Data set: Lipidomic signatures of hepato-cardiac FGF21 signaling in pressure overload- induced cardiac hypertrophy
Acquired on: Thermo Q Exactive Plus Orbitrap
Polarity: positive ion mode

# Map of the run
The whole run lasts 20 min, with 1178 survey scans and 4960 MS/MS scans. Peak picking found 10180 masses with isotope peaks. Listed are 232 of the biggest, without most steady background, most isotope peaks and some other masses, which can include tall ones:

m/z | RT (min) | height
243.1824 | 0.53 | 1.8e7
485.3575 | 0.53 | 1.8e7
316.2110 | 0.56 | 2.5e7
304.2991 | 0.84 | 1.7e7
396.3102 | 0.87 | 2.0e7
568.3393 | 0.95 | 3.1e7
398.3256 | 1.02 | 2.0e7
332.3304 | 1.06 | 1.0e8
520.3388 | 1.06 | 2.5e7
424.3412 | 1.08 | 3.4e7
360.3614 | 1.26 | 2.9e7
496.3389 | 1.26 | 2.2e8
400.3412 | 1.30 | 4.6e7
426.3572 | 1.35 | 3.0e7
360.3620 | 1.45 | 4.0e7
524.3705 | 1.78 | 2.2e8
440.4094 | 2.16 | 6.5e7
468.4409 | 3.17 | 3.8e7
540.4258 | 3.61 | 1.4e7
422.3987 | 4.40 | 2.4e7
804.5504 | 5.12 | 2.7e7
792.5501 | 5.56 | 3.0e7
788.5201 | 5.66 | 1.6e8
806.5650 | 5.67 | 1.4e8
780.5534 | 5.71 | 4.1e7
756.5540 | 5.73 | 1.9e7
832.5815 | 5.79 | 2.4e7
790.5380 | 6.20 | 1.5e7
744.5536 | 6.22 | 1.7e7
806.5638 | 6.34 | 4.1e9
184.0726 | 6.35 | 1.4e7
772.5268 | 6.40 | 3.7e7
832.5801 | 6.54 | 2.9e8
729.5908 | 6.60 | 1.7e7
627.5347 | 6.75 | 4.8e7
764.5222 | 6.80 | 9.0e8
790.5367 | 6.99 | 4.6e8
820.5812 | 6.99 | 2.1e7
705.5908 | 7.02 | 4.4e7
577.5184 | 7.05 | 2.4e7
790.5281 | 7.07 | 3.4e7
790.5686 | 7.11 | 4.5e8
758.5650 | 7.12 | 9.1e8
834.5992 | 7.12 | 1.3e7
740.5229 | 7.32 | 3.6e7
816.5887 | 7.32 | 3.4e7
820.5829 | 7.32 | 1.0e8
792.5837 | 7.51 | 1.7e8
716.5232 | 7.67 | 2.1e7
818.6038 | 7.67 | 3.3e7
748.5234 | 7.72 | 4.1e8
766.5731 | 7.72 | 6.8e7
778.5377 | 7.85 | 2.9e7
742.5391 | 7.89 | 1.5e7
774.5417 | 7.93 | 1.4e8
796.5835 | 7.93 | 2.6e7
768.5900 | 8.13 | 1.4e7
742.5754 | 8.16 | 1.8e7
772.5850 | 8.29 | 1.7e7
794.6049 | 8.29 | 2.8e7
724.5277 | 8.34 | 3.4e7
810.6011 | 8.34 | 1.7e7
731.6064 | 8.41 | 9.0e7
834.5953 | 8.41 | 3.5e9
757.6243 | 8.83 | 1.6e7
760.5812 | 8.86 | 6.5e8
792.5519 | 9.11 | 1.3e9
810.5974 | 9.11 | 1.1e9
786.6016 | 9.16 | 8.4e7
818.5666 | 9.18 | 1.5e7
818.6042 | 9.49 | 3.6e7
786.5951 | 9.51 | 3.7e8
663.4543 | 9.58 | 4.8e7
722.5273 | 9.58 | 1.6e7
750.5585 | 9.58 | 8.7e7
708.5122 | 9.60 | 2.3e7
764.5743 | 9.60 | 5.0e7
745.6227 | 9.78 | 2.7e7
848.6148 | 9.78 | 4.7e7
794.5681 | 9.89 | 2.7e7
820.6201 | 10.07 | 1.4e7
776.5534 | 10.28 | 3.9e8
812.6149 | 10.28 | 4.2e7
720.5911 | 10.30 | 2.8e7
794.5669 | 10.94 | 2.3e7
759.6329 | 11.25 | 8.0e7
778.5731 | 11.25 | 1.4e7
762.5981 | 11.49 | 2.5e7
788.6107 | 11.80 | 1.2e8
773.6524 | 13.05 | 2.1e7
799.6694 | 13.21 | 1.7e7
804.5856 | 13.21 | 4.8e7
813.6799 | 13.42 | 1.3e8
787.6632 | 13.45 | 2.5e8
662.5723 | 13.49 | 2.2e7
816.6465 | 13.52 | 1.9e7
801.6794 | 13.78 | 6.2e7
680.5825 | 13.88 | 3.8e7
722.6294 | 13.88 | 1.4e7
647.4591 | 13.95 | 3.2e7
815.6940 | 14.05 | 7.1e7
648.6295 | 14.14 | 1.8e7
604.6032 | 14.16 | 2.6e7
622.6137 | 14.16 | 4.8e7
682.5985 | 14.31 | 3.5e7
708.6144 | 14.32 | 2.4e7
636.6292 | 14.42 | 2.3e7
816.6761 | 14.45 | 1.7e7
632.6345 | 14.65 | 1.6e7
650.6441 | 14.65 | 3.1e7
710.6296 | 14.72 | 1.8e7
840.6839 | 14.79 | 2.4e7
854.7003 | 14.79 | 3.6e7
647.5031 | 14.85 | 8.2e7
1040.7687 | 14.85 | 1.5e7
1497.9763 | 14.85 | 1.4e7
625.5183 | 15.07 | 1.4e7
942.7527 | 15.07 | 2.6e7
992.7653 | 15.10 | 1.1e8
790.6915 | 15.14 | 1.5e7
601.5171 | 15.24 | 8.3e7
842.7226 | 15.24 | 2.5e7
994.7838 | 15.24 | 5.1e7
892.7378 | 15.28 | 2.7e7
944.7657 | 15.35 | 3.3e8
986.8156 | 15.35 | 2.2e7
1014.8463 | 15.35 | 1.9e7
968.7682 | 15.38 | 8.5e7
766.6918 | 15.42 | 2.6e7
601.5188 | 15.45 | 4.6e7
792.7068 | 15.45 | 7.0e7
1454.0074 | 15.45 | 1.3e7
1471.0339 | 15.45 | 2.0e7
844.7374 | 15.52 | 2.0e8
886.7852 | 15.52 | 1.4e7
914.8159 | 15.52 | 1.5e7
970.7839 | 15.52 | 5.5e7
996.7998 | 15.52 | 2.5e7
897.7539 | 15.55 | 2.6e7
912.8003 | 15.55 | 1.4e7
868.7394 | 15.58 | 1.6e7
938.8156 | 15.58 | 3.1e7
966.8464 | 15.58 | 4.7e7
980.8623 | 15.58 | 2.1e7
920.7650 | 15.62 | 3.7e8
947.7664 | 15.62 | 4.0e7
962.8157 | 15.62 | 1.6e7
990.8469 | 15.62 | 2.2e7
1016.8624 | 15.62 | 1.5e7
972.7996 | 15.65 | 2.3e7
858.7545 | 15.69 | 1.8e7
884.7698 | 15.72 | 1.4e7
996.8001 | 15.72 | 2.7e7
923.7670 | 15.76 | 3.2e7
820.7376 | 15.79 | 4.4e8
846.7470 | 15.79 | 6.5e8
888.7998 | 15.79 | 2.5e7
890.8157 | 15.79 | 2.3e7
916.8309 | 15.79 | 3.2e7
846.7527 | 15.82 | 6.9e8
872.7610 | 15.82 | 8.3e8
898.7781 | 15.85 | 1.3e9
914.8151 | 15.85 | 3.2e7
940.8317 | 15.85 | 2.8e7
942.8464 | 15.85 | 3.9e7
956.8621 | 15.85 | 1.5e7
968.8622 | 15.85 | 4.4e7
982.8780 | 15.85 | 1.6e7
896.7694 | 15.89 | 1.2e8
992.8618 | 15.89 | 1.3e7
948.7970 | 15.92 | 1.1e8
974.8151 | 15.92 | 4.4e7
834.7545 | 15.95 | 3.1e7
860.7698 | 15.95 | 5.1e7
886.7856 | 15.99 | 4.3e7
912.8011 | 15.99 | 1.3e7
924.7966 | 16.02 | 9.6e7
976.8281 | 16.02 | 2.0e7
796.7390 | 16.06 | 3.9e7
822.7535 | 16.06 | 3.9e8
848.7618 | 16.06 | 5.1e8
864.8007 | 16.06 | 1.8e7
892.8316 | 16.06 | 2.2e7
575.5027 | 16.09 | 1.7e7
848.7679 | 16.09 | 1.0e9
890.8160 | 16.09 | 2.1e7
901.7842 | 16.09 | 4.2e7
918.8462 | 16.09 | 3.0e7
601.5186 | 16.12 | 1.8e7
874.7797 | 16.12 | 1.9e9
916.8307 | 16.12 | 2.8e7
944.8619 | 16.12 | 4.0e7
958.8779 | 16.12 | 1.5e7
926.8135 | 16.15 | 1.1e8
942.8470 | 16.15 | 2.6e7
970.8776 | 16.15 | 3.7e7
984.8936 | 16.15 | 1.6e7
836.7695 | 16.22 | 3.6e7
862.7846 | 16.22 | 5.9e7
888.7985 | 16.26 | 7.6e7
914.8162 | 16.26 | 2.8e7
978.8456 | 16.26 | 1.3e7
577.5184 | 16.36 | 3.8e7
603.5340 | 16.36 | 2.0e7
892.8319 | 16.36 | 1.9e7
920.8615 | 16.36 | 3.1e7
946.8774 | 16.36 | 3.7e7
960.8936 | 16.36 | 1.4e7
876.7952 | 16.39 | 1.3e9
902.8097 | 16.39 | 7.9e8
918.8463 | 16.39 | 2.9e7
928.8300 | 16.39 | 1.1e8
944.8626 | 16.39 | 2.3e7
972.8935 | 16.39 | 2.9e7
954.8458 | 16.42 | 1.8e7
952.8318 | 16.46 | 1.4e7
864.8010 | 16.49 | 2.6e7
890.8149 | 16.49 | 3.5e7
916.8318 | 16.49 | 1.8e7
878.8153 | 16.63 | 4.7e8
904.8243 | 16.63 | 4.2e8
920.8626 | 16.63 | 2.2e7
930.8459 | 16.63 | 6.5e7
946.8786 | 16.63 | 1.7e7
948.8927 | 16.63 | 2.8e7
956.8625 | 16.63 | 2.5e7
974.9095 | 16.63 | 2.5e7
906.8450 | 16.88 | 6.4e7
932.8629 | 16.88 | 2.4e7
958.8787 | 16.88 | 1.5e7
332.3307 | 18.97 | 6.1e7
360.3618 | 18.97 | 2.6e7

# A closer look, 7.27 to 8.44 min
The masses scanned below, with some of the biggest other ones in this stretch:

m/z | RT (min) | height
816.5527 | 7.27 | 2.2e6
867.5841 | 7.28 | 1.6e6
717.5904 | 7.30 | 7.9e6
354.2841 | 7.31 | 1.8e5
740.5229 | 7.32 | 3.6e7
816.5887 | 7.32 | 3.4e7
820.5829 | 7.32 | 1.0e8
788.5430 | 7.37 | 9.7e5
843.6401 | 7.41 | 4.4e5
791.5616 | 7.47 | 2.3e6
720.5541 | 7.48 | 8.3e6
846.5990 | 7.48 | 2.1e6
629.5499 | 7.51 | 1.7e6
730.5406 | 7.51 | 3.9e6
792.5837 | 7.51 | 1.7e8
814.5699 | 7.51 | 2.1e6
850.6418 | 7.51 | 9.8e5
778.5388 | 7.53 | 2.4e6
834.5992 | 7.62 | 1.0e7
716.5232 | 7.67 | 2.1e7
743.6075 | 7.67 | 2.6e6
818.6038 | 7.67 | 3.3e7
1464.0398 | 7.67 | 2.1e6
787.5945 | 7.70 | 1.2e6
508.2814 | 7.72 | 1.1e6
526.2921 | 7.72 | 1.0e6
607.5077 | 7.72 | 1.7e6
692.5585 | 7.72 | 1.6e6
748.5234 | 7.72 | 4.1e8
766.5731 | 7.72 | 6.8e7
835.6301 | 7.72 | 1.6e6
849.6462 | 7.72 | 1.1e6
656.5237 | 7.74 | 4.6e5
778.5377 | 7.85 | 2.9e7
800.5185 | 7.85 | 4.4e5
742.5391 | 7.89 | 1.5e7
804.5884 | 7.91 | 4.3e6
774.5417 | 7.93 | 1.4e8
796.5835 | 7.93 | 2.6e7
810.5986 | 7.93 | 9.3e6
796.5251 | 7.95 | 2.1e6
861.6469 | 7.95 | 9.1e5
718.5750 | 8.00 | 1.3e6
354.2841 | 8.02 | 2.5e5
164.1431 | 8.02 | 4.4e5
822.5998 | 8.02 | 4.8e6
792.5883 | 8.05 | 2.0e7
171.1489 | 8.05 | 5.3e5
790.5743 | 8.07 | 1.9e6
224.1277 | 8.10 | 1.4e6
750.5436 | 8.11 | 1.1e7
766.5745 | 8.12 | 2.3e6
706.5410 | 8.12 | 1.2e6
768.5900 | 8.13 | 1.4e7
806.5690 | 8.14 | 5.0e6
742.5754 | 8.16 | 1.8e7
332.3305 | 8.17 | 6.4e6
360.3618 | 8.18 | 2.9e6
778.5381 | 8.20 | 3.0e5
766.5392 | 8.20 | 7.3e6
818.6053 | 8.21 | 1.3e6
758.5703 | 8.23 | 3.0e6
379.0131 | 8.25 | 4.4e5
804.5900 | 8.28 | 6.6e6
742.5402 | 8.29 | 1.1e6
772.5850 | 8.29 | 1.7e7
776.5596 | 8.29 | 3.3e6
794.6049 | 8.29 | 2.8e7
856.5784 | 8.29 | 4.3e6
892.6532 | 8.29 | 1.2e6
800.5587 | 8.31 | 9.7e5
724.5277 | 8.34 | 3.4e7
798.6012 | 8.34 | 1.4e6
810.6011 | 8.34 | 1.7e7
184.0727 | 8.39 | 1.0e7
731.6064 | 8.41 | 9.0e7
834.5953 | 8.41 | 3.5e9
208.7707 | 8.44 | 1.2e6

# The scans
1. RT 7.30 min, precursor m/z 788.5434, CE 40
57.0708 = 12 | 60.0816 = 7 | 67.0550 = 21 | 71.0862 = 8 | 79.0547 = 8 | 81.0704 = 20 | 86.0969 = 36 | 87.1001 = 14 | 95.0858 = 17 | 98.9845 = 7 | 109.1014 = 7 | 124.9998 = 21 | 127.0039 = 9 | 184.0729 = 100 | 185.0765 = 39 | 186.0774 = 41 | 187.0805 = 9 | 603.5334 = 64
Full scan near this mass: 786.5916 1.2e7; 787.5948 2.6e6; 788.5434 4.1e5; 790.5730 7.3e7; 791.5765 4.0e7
Likely formula C42H78NO10P ([M+H]+, ion C42H79NO10P+). Confidence 0.95. Likely class: Glycerophospholipids.
Peaks:
  57.0708 C4H9+
  60.0816 C3H10N+
  67.0550 C5H7+
  71.0862 C5H11+
  79.0547 C6H7+
  81.0704 C6H9+
  86.0969 C5H12N+
  95.0858 C7H11+
  98.9845 H4O4P+
  109.1014 C8H13+
  124.9998 C2H6O4P+
  127.0039 C5H3O4+
  184.0729 C5H15NO4P+
  186.0774 C8H12NO4+
  603.5334 C39H71O4+

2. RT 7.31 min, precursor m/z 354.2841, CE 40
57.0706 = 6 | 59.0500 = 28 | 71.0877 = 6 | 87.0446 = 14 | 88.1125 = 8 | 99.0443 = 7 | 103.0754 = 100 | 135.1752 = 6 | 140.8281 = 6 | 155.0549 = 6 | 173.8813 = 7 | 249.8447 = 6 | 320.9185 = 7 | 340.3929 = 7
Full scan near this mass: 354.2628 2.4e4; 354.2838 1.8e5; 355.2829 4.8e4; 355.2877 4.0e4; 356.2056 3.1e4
Likely formula C17H36O6 ([M+NH4]+, ion C17H40NO6+). Confidence 0.90. Likely class: Organooxygen compounds.
Candidates for C17H36O6 [M+NH4]+, with the chance of each:
  CCCCOCCOCCOCOCCOCCOCCCC 23%
  something else 77%
Peaks:
  57.0706 C4H9+
  59.0500 C3H7O+
  87.0446 C4H7O2+
  99.0443 C5H7O2+
  103.0754 C5H11O2+
  155.0549 C4H11O6+

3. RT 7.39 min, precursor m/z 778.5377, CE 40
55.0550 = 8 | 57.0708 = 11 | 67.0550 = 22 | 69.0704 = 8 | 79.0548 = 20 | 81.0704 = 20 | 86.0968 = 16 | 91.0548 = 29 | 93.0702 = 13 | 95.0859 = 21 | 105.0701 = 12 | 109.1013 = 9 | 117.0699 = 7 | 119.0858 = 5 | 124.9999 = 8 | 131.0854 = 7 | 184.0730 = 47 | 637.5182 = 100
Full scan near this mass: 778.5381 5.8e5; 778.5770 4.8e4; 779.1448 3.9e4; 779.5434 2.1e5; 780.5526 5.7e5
Ion formula C44H77NO8P+; adduct and structure open. Confidence 1.00. Likely class: Glycerophospholipids.
Peaks:
  55.0550 C4H7+
  57.0708 C4H9+
  67.0550 C5H7+
  69.0704 C5H9+
  79.0548 C6H7+
  81.0704 C6H9+
  86.0968 C5H12N+
  91.0548 C7H7+
  93.0702 C7H9+
  95.0859 C7H11+
  105.0701 C8H9+
  109.1013 C8H13+
  117.0699 C9H9+
  119.0858 C9H11+
  124.9999 C2H6O4P+
  131.0854 C10H11+
  184.0730 C5H15NO4P+

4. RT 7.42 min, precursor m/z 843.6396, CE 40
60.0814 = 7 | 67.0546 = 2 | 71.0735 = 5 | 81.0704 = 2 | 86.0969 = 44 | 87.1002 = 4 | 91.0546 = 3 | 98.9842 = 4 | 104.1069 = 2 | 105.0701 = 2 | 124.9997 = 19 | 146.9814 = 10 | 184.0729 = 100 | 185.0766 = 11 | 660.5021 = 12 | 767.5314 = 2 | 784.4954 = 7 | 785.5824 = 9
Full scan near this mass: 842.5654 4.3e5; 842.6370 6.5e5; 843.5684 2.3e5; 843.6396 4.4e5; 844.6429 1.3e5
Fragments with one fitting formula: 86.0969 C5H12N+, 60.0814 C3H10N+.

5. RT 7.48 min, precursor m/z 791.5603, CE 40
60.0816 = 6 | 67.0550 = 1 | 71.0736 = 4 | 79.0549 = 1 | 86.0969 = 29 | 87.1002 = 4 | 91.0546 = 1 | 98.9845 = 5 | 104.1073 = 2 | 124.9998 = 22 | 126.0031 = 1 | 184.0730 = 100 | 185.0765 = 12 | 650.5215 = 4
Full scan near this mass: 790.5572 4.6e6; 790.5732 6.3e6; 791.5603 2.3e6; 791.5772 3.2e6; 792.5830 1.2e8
Fragments with one fitting formula: 86.0969 C5H12N+, 60.0816 C3H10N+. The spectrum may be mixed.

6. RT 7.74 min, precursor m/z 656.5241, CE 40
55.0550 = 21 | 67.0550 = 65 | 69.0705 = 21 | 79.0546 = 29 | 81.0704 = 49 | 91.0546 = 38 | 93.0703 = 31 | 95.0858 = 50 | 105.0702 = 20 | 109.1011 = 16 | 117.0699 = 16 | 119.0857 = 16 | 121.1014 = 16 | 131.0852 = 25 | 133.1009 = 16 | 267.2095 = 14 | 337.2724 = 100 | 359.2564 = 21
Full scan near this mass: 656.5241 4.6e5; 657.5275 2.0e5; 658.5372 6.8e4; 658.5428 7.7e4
Ion formula C41H70NO5+; adduct and structure open. Confidence 0.96.
Peaks:
  55.0550 C4H7+
  67.0550 C5H7+
  69.0705 C5H9+
  79.0546 C6H7+
  81.0704 C6H9+
  91.0546 C7H7+
  93.0703 C7H9+
  95.0858 C7H11+
  105.0702 C8H9+
  109.1011 C8H13+
  117.0699 C9H9+
  119.0857 C9H11+
  121.1014 C9H13+
  131.0852 C10H11+
  133.1009 C10H13+

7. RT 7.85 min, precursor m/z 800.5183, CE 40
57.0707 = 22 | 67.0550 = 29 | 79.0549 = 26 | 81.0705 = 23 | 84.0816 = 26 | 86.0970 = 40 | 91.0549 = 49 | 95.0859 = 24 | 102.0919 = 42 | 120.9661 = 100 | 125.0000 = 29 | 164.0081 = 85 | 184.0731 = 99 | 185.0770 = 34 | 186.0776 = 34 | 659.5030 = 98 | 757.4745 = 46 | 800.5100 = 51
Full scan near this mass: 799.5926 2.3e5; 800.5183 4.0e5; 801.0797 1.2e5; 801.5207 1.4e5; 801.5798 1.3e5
Neutral losses: C2H8NO4P to 659.5030. Fragments with one fitting formula: 102.0919 C5H12NO+, 95.0859 C7H11+, 91.0549 C7H7+, 86.0970 C5H12N+, 84.0816 C5H10N+, 81.0705 C6H9+, 79.0549 C6H7+, 67.0550 C5H7+, 57.0707 C4H9+.

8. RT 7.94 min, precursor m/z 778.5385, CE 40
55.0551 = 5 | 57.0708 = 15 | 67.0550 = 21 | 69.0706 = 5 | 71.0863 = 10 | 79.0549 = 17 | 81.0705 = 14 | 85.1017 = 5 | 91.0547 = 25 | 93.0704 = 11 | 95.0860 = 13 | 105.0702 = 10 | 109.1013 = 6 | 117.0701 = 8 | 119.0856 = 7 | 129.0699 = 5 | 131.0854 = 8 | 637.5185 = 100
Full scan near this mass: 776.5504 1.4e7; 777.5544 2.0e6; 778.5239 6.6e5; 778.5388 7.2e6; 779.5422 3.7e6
PE 39:6, C44H76NO8P, [M+H]+; phosphatidylethanolamine by its class-specific fragments. Only the total of carbons and double bonds is known.
Peaks:
  55.0551 C4H7+
  57.0708 C4H9+
  67.0550 C5H7+
  69.0706 C5H9+
  71.0863 C5H11+
  79.0549 C6H7+
  81.0705 C6H9+
  85.1017 C6H13+
  91.0547 C7H7+
  93.0704 C7H9+
  95.0860 C7H11+
  105.0702 C8H9+
  109.1013 C8H13+
  117.0701 C9H9+
  119.0856 C9H11+
  129.0699 C10H9+
  131.0854 C10H11+

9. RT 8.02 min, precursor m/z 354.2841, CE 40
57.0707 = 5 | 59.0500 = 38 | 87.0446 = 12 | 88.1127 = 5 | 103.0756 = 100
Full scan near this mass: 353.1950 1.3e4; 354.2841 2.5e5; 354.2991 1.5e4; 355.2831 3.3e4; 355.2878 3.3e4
Likely formula C17H36O6 ([M+NH4]+, ion C17H40NO6+). Confidence 0.94. Likely class: Organooxygen compounds.
Candidates for C17H36O6 [M+NH4]+, with the chance of each:
  CCCCOCCOCCOCOCCOCCOCCCC 25%
  something else 75%
Peaks:
  57.0707 C4H9+
  59.0500 C3H7O+
  87.0446 C4H7O2+
  103.0756 C5H11O2+

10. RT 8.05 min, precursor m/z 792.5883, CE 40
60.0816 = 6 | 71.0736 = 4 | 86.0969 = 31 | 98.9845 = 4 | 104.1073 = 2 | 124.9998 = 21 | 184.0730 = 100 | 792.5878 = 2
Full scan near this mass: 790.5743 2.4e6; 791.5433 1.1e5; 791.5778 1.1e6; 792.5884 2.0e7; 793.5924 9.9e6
Lipid: PC O-38:6 (C46H82NO7P, [M+H]+).
Peaks:
  60.0816 C3H10N+
  86.0969 C5H12N+
  124.9998 C2H6O4P+
  184.0730 C5H15NO4P+
  792.5878 C46H83NO7P+ (precursor)

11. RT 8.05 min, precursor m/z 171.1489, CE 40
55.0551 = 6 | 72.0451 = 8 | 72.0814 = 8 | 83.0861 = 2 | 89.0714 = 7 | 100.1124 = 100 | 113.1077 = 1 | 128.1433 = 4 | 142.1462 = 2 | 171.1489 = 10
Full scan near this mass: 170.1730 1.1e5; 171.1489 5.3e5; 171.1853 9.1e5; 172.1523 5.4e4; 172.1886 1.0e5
Likely formula C9H18N2O ([M+H]+, ion C9H19N2O+). Confidence 0.93.
Candidates for C9H18N2O [M+H]+, with the chance of each:
  3-amino-N-cyclohexylpropanamide, NCCC(=O)NC1CCCCC1 4%
  1-Cyclohexyl-3-ethylurea, CCNC(=O)NC1CCCCC1 4%
  2-amino-N-cyclohexylpropanamide, CC(N)C(=O)NC1CCCCC1 3%
  something else 89%
Peaks:
  55.0551 C4H7+
  72.0451 C3H6NO+ loss of C6H13N
  72.0814 C4H10N+ loss of C5H9NO
  89.0714 C3H9N2O+ loss of C6H10
  100.1124 C6H14N+ loss of C3H5NO
  128.1433 C8H18N+ loss of HNCO
  171.1489 C9H19N2O+ (precursor)

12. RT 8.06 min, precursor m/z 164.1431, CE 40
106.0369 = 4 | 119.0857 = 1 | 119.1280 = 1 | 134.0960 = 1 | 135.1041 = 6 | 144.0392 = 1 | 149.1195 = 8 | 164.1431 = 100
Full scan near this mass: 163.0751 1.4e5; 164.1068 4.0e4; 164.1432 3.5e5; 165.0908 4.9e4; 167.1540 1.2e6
Likely formula C11H17N ([M+H]+, ion C11H18N+). Confidence 0.91.
Peaks:
  119.0857 C9H11+ loss of C2H7N
  134.0960 C9H12N+ loss of C2H6
  135.1041 C9H13N+•
  149.1195 C10H15N+•
  164.1431 C11H18N+ (precursor)

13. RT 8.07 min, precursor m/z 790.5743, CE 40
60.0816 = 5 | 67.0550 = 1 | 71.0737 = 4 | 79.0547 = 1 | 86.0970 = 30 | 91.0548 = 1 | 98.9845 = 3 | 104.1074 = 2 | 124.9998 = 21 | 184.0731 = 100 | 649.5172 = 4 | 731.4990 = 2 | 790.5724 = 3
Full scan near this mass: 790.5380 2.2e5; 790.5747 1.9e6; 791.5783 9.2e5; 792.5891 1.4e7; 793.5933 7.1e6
Lipid PC O-38:7 (C46H80NO7P, [M+H]+); chains and positions are not fixed. Confidence 0.95.
Peaks:
  60.0816 C3H10N+
  86.0970 C5H12N+
  124.9998 C2H6O4P+
  184.0731 C5H15NO4P+
  790.5724 C46H81NO7P+ (precursor)

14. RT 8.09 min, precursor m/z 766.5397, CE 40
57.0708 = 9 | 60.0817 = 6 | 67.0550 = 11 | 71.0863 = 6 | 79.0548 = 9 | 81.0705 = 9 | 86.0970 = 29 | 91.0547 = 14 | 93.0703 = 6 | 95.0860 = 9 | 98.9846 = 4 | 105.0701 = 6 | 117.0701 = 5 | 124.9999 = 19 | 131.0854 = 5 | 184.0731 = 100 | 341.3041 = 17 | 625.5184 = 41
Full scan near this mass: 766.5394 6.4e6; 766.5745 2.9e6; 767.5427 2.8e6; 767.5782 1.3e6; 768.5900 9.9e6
Ion formula C43H77NO8P+; adduct and structure open. Confidence 0.98. Likely class: Glycerophospholipids.
Peaks:
  57.0708 C4H9+
  60.0817 C3H10N+
  67.0550 C5H7+
  71.0863 C5H11+
  79.0548 C6H7+
  81.0705 C6H9+
  86.0970 C5H12N+
  91.0547 C7H7+
  93.0703 C7H9+
  95.0860 C7H11+
  98.9846 H4O4P+
  105.0701 C8H9+
  117.0701 C9H9+
  124.9999 C2H6O4P+
  131.0854 C10H11+
  184.0731 C5H15NO4P+
  341.3041 C21H41O3+

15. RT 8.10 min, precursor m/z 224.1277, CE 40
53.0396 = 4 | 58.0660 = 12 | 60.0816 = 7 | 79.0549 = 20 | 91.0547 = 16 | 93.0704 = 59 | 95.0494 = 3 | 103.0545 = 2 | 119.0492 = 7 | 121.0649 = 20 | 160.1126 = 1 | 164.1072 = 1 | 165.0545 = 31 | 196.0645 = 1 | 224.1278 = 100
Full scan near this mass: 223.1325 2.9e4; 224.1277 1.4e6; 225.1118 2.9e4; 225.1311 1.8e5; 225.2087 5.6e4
Ion formula C12H18NO3+; adduct and structure open. Confidence 1.00.
Candidates for C12H18NO3 [M]+, with the chance of each:
  tyrosine betaine, C[N+](C)(C)C(Cc1ccc(O)cc1)C(=O)O 10%
  C[N+](C)(C)CC(OC(=O)O)c1ccccc1 (in silico) 5%
  something else 85%
Peaks:
  53.0396 C4H5+
  58.0660 C3H8N+
  60.0816 C3H10N+
  79.0549 C6H7+
  91.0547 C7H7+
  93.0704 C7H9+
  95.0494 C6H7O+
  119.0492 C8H7O+
  121.0649 C8H9O+
  165.0545 C9H9O3+ loss of C3H9N
  224.1278 C12H18NO3+ (precursor)

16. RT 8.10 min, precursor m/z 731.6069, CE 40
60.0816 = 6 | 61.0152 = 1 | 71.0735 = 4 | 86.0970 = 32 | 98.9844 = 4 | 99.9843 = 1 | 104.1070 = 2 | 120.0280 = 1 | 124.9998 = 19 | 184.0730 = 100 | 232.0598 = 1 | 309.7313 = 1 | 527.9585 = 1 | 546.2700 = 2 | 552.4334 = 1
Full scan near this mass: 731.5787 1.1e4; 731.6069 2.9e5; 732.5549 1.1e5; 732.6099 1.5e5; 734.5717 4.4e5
SM 36:1;O2, C41H83N2O6P, [M+H]+; sphingomyelin by its class-specific fragments.
Peaks:
  60.0816 C3H10N+
  86.0970 C5H12N+
  98.9844 H4O4P+
  124.9998 C2H6O4P+
  184.0730 C5H15NO4P+

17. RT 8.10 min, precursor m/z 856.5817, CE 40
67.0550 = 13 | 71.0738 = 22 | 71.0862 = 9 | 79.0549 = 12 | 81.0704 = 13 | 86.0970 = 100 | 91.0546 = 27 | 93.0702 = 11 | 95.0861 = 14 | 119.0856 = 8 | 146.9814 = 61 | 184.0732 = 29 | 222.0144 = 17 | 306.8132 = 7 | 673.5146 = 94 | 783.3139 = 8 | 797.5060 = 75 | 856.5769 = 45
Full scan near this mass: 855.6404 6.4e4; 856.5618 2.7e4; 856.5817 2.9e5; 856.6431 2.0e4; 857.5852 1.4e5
Likely formula C48H84NO8P ([M+Na]+, ion C48H84NNaO8P+). Confidence 0.90. Likely class: Glycerophospholipids.
Peaks:
  67.0550 C5H7+
  71.0862 C5H11+
  79.0549 C6H7+
  81.0704 C6H9+
  86.0970 C5H12N+
  91.0546 C7H7+
  93.0702 C7H9+
  95.0861 C7H11+
  119.0856 C9H11+
  146.9814 C2H5NaO4P+
  222.0144 C4H10NNaO6P+
  856.5769 C48H84NNaO8P+ (precursor)

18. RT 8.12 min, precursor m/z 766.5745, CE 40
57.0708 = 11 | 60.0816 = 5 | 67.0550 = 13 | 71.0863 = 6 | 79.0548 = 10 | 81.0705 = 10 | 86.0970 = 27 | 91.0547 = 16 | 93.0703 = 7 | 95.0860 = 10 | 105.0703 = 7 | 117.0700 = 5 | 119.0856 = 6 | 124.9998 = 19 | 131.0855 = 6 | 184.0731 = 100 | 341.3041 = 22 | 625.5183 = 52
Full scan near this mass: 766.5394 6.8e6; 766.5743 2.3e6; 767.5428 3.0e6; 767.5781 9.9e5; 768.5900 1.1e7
Ion formula C44H81NO7P+; adduct and structure open. Confidence 0.99. Likely class: Glycerophospholipids.
Peaks:
  57.0708 C4H9+
  60.0816 C3H10N+
  67.0550 C5H7+
  71.0863 C5H11+
  79.0548 C6H7+
  81.0705 C6H9+
  86.0970 C5H12N+
  91.0547 C7H7+
  93.0703 C7H9+
  95.0860 C7H11+
  105.0703 C8H9+
  117.0700 C9H9+
  119.0856 C9H11+
  124.9998 C2H6O4P+
  131.0855 C10H11+
  184.0731 C5H15NO4P+
  341.3041 C21H41O3+

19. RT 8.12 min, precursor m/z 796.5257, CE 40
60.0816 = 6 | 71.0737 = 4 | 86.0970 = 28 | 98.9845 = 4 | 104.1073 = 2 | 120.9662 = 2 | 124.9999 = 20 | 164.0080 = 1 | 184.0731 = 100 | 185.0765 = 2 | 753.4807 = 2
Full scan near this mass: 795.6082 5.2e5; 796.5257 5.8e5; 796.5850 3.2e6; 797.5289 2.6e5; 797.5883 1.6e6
Ion formula C45H76NNaO7P+; adduct and structure open. Another ion of the same compound would help confirm this. Confidence 0.92.
Peaks:
  60.0816 C3H10N+
  86.0970 C5H12N+

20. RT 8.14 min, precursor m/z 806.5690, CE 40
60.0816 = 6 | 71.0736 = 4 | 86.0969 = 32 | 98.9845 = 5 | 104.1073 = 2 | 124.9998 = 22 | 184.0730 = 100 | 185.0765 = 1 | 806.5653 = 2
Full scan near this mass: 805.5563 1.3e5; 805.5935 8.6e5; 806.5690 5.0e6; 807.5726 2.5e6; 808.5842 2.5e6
PC 38:6, C46H80NO8P, [M+H]+; phosphatidylcholine by its class-specific fragments.
Peaks:
  60.0816 C3H10N+
  86.0969 C5H12N+
  98.9845 H4O4P+
  124.9998 C2H6O4P+
  184.0730 C5H15NO4P+
  806.5653 C46H81NO8P+ (precursor)

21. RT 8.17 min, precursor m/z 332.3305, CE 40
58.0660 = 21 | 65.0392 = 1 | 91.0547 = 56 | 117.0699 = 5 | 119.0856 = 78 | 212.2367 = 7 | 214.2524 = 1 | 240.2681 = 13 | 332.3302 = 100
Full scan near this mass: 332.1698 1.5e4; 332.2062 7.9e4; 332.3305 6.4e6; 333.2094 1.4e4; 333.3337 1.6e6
Tentative composition C23H42N+. Confidence 0.79.
Candidates for C23H42N [M]+, with the chance of each:
  dodecyl-[(4-ethylphenyl)methyl]-dimethylazanium, CCCCCCCCCCCC[N+](C)(C)Cc1ccc(CC)cc1 27%
  Benzyl-dimethyl-tetradecylammonium, CCCCCCCCCCCCCC[N+](C)(C)Cc1ccccc1 8%
  dodecyl-dimethyl-(1-phenylpropan-2-yl)azanium, CCCCCCCCCCCC[N+](C)(C)C(C)Cc1ccccc1 6%
  something else 59%
Peaks:
  58.0660 C3H8N+
  91.0547 C7H7+
  117.0699 C9H9+
  119.0856 C9H11+
  212.2367 C14H30N+
  240.2681 C16H34N+ loss of C7H8
  332.3302 C23H42N+ (precursor)

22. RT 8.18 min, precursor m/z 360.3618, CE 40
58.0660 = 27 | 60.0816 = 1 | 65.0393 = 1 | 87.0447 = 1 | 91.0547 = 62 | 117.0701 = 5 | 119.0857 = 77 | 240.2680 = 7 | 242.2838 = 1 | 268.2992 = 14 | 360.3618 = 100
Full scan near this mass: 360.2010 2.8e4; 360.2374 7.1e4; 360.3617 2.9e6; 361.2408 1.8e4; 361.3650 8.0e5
Likely formula C25H46N ([M]+, ion C25H46N+). Confidence 0.97. Likely class: Benzene and substituted derivatives.
Candidates for C25H46N [M]+, with the chance of each:
  (4-ethylphenyl)methyl-dimethyl-tetradecylazanium, CCCCCCCCCCCCCC[N+](C)(C)Cc1ccc(CC)cc1 49%
  Cetalkonium, CCCCCCCCCCCCCCCC[N+](C)(C)Cc1ccccc1 13%
  something else 38%
Peaks:
  58.0660 C3H8N+
  91.0547 C7H7+
  117.0701 C9H9+
  119.0857 C9H11+
  240.2680 C16H34N+
  268.2992 C18H38N+ loss of C7H8
  360.3618 C25H46N+ (precursor)

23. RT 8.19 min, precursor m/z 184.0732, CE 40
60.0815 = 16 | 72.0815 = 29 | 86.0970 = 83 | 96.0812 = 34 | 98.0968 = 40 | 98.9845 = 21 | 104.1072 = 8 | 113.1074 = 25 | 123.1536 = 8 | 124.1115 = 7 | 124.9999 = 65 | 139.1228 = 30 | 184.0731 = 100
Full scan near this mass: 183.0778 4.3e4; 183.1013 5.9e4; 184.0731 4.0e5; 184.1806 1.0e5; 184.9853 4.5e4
Appears at about the same time as scan 16, which has this ion among its fragments, so it may be a piece formed before the scan. Going by this scan only: Ion formula C5H15NO4P+; adduct and structure open. May be an in-source fragment. Confidence 1.00.
Peaks:
  60.0815 C3H10N+
  72.0815 C4H10N+
  86.0970 C5H12N+ loss of H3PO4
  98.9845 H4O4P+ loss of C5H11N
  104.1072 C5H14NO+ loss of HPO3
  124.9999 C2H6O4P+ loss of C3H9N
  184.0731 C5H15NO4P+ (precursor)

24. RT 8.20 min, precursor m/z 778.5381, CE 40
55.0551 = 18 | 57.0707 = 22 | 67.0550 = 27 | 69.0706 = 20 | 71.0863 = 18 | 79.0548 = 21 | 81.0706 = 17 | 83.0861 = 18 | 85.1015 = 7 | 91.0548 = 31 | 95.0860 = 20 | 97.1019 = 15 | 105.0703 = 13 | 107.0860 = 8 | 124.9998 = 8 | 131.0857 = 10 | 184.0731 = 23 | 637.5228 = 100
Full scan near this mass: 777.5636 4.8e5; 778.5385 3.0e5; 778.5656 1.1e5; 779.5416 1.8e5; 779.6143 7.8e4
Ion formula C44H77NO8P+; adduct and structure open. Confidence 1.00. Likely class: Glycerophospholipids.
Peaks:
  55.0551 C4H7+
  57.0707 C4H9+
  67.0550 C5H7+
  69.0706 C5H9+
  71.0863 C5H11+
  79.0548 C6H7+
  81.0706 C6H9+
  83.0861 C6H11+
  85.1015 C6H13+
  91.0548 C7H7+
  95.0860 C7H11+
  97.1019 C7H13+
  105.0703 C8H9+
  107.0860 C8H11+
  124.9998 C2H6O4P+
  131.0857 C10H11+
  184.0731 C5H15NO4P+
  637.5228 C42H69O4+

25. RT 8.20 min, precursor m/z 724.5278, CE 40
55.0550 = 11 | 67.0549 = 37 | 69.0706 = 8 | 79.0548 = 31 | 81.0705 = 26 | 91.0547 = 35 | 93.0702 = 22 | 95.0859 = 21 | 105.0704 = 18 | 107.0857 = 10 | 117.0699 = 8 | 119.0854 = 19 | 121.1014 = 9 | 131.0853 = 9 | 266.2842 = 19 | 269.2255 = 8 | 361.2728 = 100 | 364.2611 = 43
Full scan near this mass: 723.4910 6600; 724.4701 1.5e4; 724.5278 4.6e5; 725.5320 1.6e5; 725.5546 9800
Ion formula C41H75NO7P+; adduct and structure open. Confidence 1.00. Likely class: Glycerophospholipids.
Peaks:
  55.0550 C4H7+
  67.0549 C5H7+
  69.0706 C5H9+
  79.0548 C6H7+
  81.0705 C6H9+
  91.0547 C7H7+
  93.0702 C7H9+
  95.0859 C7H11+
  105.0704 C8H9+
  107.0857 C8H11+
  117.0699 C9H9+
  119.0854 C9H11+
  121.1014 C9H13+
  131.0853 C10H11+
  266.2842 C18H36N+
  361.2728 C23H37O3+
  364.2611 C18H39NO4P+

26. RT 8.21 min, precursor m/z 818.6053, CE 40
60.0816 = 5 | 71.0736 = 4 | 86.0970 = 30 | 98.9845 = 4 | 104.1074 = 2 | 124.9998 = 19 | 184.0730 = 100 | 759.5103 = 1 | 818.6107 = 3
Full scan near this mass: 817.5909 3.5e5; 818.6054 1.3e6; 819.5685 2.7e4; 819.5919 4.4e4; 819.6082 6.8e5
ether phosphatidylcholine; PC O-40:7; C48H84NO7P; [M+H]+.
Peaks:
  60.0816 C3H10N+
  86.0970 C5H12N+
  124.9998 C2H6O4P+
  184.0730 C5H15NO4P+
  818.6107 C48H85NO7P+ (precursor)

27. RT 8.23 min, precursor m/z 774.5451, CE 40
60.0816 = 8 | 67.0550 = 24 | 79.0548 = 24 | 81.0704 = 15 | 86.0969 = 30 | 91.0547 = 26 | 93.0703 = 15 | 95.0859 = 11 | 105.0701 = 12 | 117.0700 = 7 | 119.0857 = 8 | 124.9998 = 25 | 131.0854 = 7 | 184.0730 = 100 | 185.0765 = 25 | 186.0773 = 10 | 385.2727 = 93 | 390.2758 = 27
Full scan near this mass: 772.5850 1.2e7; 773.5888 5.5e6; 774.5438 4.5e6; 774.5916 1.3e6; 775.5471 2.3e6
Ion formula C45H77NO7P+; adduct and structure open. Confidence 0.99.
Peaks:
  60.0816 C3H10N+
  67.0550 C5H7+
  79.0548 C6H7+
  81.0704 C6H9+
  86.0969 C5H12N+
  91.0547 C7H7+
  93.0703 C7H9+
  95.0859 C7H11+
  105.0701 C8H9+
  117.0700 C9H9+
  119.0857 C9H11+
  124.9998 C2H6O4P+
  131.0854 C10H11+
  184.0730 C5H15NO4P+
  390.2758 C20H41NO4P+

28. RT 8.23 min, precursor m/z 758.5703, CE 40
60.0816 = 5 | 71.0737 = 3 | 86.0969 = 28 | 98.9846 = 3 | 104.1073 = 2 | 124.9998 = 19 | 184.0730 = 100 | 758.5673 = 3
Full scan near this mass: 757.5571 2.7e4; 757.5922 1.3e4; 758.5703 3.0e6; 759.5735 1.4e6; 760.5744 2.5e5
phosphatidylcholine; PC 34:2; C42H80NO8P; [M+H]+.
Peaks:
  60.0816 C3H10N+
  86.0969 C5H12N+
  124.9998 C2H6O4P+
  184.0730 C5H15NO4P+
  758.5673 C42H81NO8P+ (precursor)

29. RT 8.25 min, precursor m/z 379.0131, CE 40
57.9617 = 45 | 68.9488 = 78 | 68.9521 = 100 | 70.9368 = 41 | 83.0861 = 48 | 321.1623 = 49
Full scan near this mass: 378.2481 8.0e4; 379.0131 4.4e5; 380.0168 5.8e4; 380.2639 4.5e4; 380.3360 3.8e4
Reads as inorganic or metal-containing ion. Confidence 0.65.

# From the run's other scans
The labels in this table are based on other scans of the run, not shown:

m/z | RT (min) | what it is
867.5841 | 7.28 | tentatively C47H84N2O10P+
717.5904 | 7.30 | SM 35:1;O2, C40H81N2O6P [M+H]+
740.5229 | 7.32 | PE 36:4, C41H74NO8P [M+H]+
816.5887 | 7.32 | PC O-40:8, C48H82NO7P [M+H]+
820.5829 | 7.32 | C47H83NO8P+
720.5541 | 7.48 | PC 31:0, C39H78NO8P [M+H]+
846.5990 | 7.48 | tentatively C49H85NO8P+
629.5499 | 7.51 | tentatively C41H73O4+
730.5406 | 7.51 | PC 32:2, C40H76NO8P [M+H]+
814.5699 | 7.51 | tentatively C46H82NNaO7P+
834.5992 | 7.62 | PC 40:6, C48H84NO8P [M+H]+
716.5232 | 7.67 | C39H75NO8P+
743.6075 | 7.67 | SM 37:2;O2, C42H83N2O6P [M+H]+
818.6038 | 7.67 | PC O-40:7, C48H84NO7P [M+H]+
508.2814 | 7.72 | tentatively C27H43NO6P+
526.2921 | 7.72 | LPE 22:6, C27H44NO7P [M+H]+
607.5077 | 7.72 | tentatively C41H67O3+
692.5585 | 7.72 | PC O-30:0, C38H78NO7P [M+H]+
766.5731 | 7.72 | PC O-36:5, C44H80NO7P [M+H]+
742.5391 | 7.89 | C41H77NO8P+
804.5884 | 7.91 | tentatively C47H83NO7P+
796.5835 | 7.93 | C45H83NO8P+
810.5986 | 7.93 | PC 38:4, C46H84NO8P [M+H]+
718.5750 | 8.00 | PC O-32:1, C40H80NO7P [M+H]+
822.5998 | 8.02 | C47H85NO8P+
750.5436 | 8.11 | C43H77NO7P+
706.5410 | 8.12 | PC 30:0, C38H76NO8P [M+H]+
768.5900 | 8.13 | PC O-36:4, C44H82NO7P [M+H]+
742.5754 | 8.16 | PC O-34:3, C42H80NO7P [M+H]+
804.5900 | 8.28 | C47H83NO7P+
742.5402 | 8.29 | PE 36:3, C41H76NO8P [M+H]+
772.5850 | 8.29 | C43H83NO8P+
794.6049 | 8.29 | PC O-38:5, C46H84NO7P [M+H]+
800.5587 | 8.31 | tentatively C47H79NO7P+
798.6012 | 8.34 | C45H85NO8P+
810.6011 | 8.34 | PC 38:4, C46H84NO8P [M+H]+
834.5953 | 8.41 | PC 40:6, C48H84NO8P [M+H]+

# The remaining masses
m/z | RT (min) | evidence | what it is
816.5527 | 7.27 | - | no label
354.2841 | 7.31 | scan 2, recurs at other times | probably C17H36O6 [M+NH4]+ (perhaps background, or a peak's tail)
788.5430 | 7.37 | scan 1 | probably C42H78NO10P [M+H]+
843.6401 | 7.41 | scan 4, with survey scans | probably an isotope peak of 842.6360
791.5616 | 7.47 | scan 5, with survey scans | probably an isotope peak of 790.5580
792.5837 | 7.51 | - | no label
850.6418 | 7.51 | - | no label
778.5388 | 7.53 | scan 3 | C44H77NO8P+
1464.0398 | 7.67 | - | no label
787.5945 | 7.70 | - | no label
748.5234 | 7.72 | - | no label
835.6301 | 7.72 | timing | probably [M+NH4]+ of the molecule that gives 818.6038 (PC O-40:7)
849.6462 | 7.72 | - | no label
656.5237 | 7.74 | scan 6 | C41H70NO5+
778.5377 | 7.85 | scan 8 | PE 39:6, C44H76NO8P [M+H]+
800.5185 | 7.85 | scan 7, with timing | probably [M+Na]+ of the molecule that gives 778.5377 (PE 39:6)
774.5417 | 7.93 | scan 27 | C45H77NO7P+
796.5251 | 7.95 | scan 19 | probably C45H76NNaO7P+
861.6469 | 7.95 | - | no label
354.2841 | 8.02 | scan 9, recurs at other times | probably C17H36O6 [M+NH4]+ (perhaps background, or a peak's tail)
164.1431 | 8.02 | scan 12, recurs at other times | probably C11H17N [M+H]+ (perhaps background, or a peak's tail)
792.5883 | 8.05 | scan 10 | PC O-38:6, C46H82NO7P [M+H]+
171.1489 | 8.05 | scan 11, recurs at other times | probably C9H18N2O [M+H]+ (perhaps background, or a peak's tail)
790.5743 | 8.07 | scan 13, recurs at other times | PC O-38:7, C46H80NO7P [M+H]+ (perhaps background, or a peak's tail)
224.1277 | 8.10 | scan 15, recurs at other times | C12H18NO3+ (perhaps background, or a peak's tail)
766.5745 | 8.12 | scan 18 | C44H81NO7P+
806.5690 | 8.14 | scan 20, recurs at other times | PC 38:6, C46H80NO8P [M+H]+ (perhaps background, or a peak's tail)
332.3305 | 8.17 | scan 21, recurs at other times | tentatively C23H42N+ (perhaps background, or a peak's tail)
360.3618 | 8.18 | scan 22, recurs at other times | probably C25H46N [M]+ (perhaps background, or a peak's tail)
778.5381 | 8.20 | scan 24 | C44H77NO8P+
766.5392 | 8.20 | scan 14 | C43H77NO8P+
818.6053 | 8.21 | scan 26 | PC O-40:7, C48H84NO7P [M+H]+
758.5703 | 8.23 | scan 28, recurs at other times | PC 34:2, C42H80NO8P [M+H]+ (perhaps background, or a peak's tail)
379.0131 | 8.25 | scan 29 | probably an inorganic or metal-containing ion
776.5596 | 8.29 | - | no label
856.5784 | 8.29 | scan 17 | probably C48H84NO8P [M+Na]+
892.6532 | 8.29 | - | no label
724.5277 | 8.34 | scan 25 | C41H75NO7P+
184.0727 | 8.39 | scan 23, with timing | C5H15NO4P+, probably an in-source fragment of the molecule that gives 731.6064 (SM 36:1;O2)
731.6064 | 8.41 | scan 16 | SM 36:1;O2, C41H83N2O6P [M+H]+
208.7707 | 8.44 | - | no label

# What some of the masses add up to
- At 7.67 min, 2 masses probably come from one molecule, PC O-40:7 (C48H84NO7P): 818.6038 [M+H]+ and 835.6301 [M+NH4]+.
- At 7.85 min, 2 masses probably come from one molecule, PE 39:6 (C44H76NO8P): 778.5377 [M+H]+ and 800.5185 [M+Na]+.
- At 8.41 min, 2 masses probably come from one molecule, SM 36:1;O2 (C41H83N2O6P): 731.6064 [M+H]+ and 184.0727 fragment.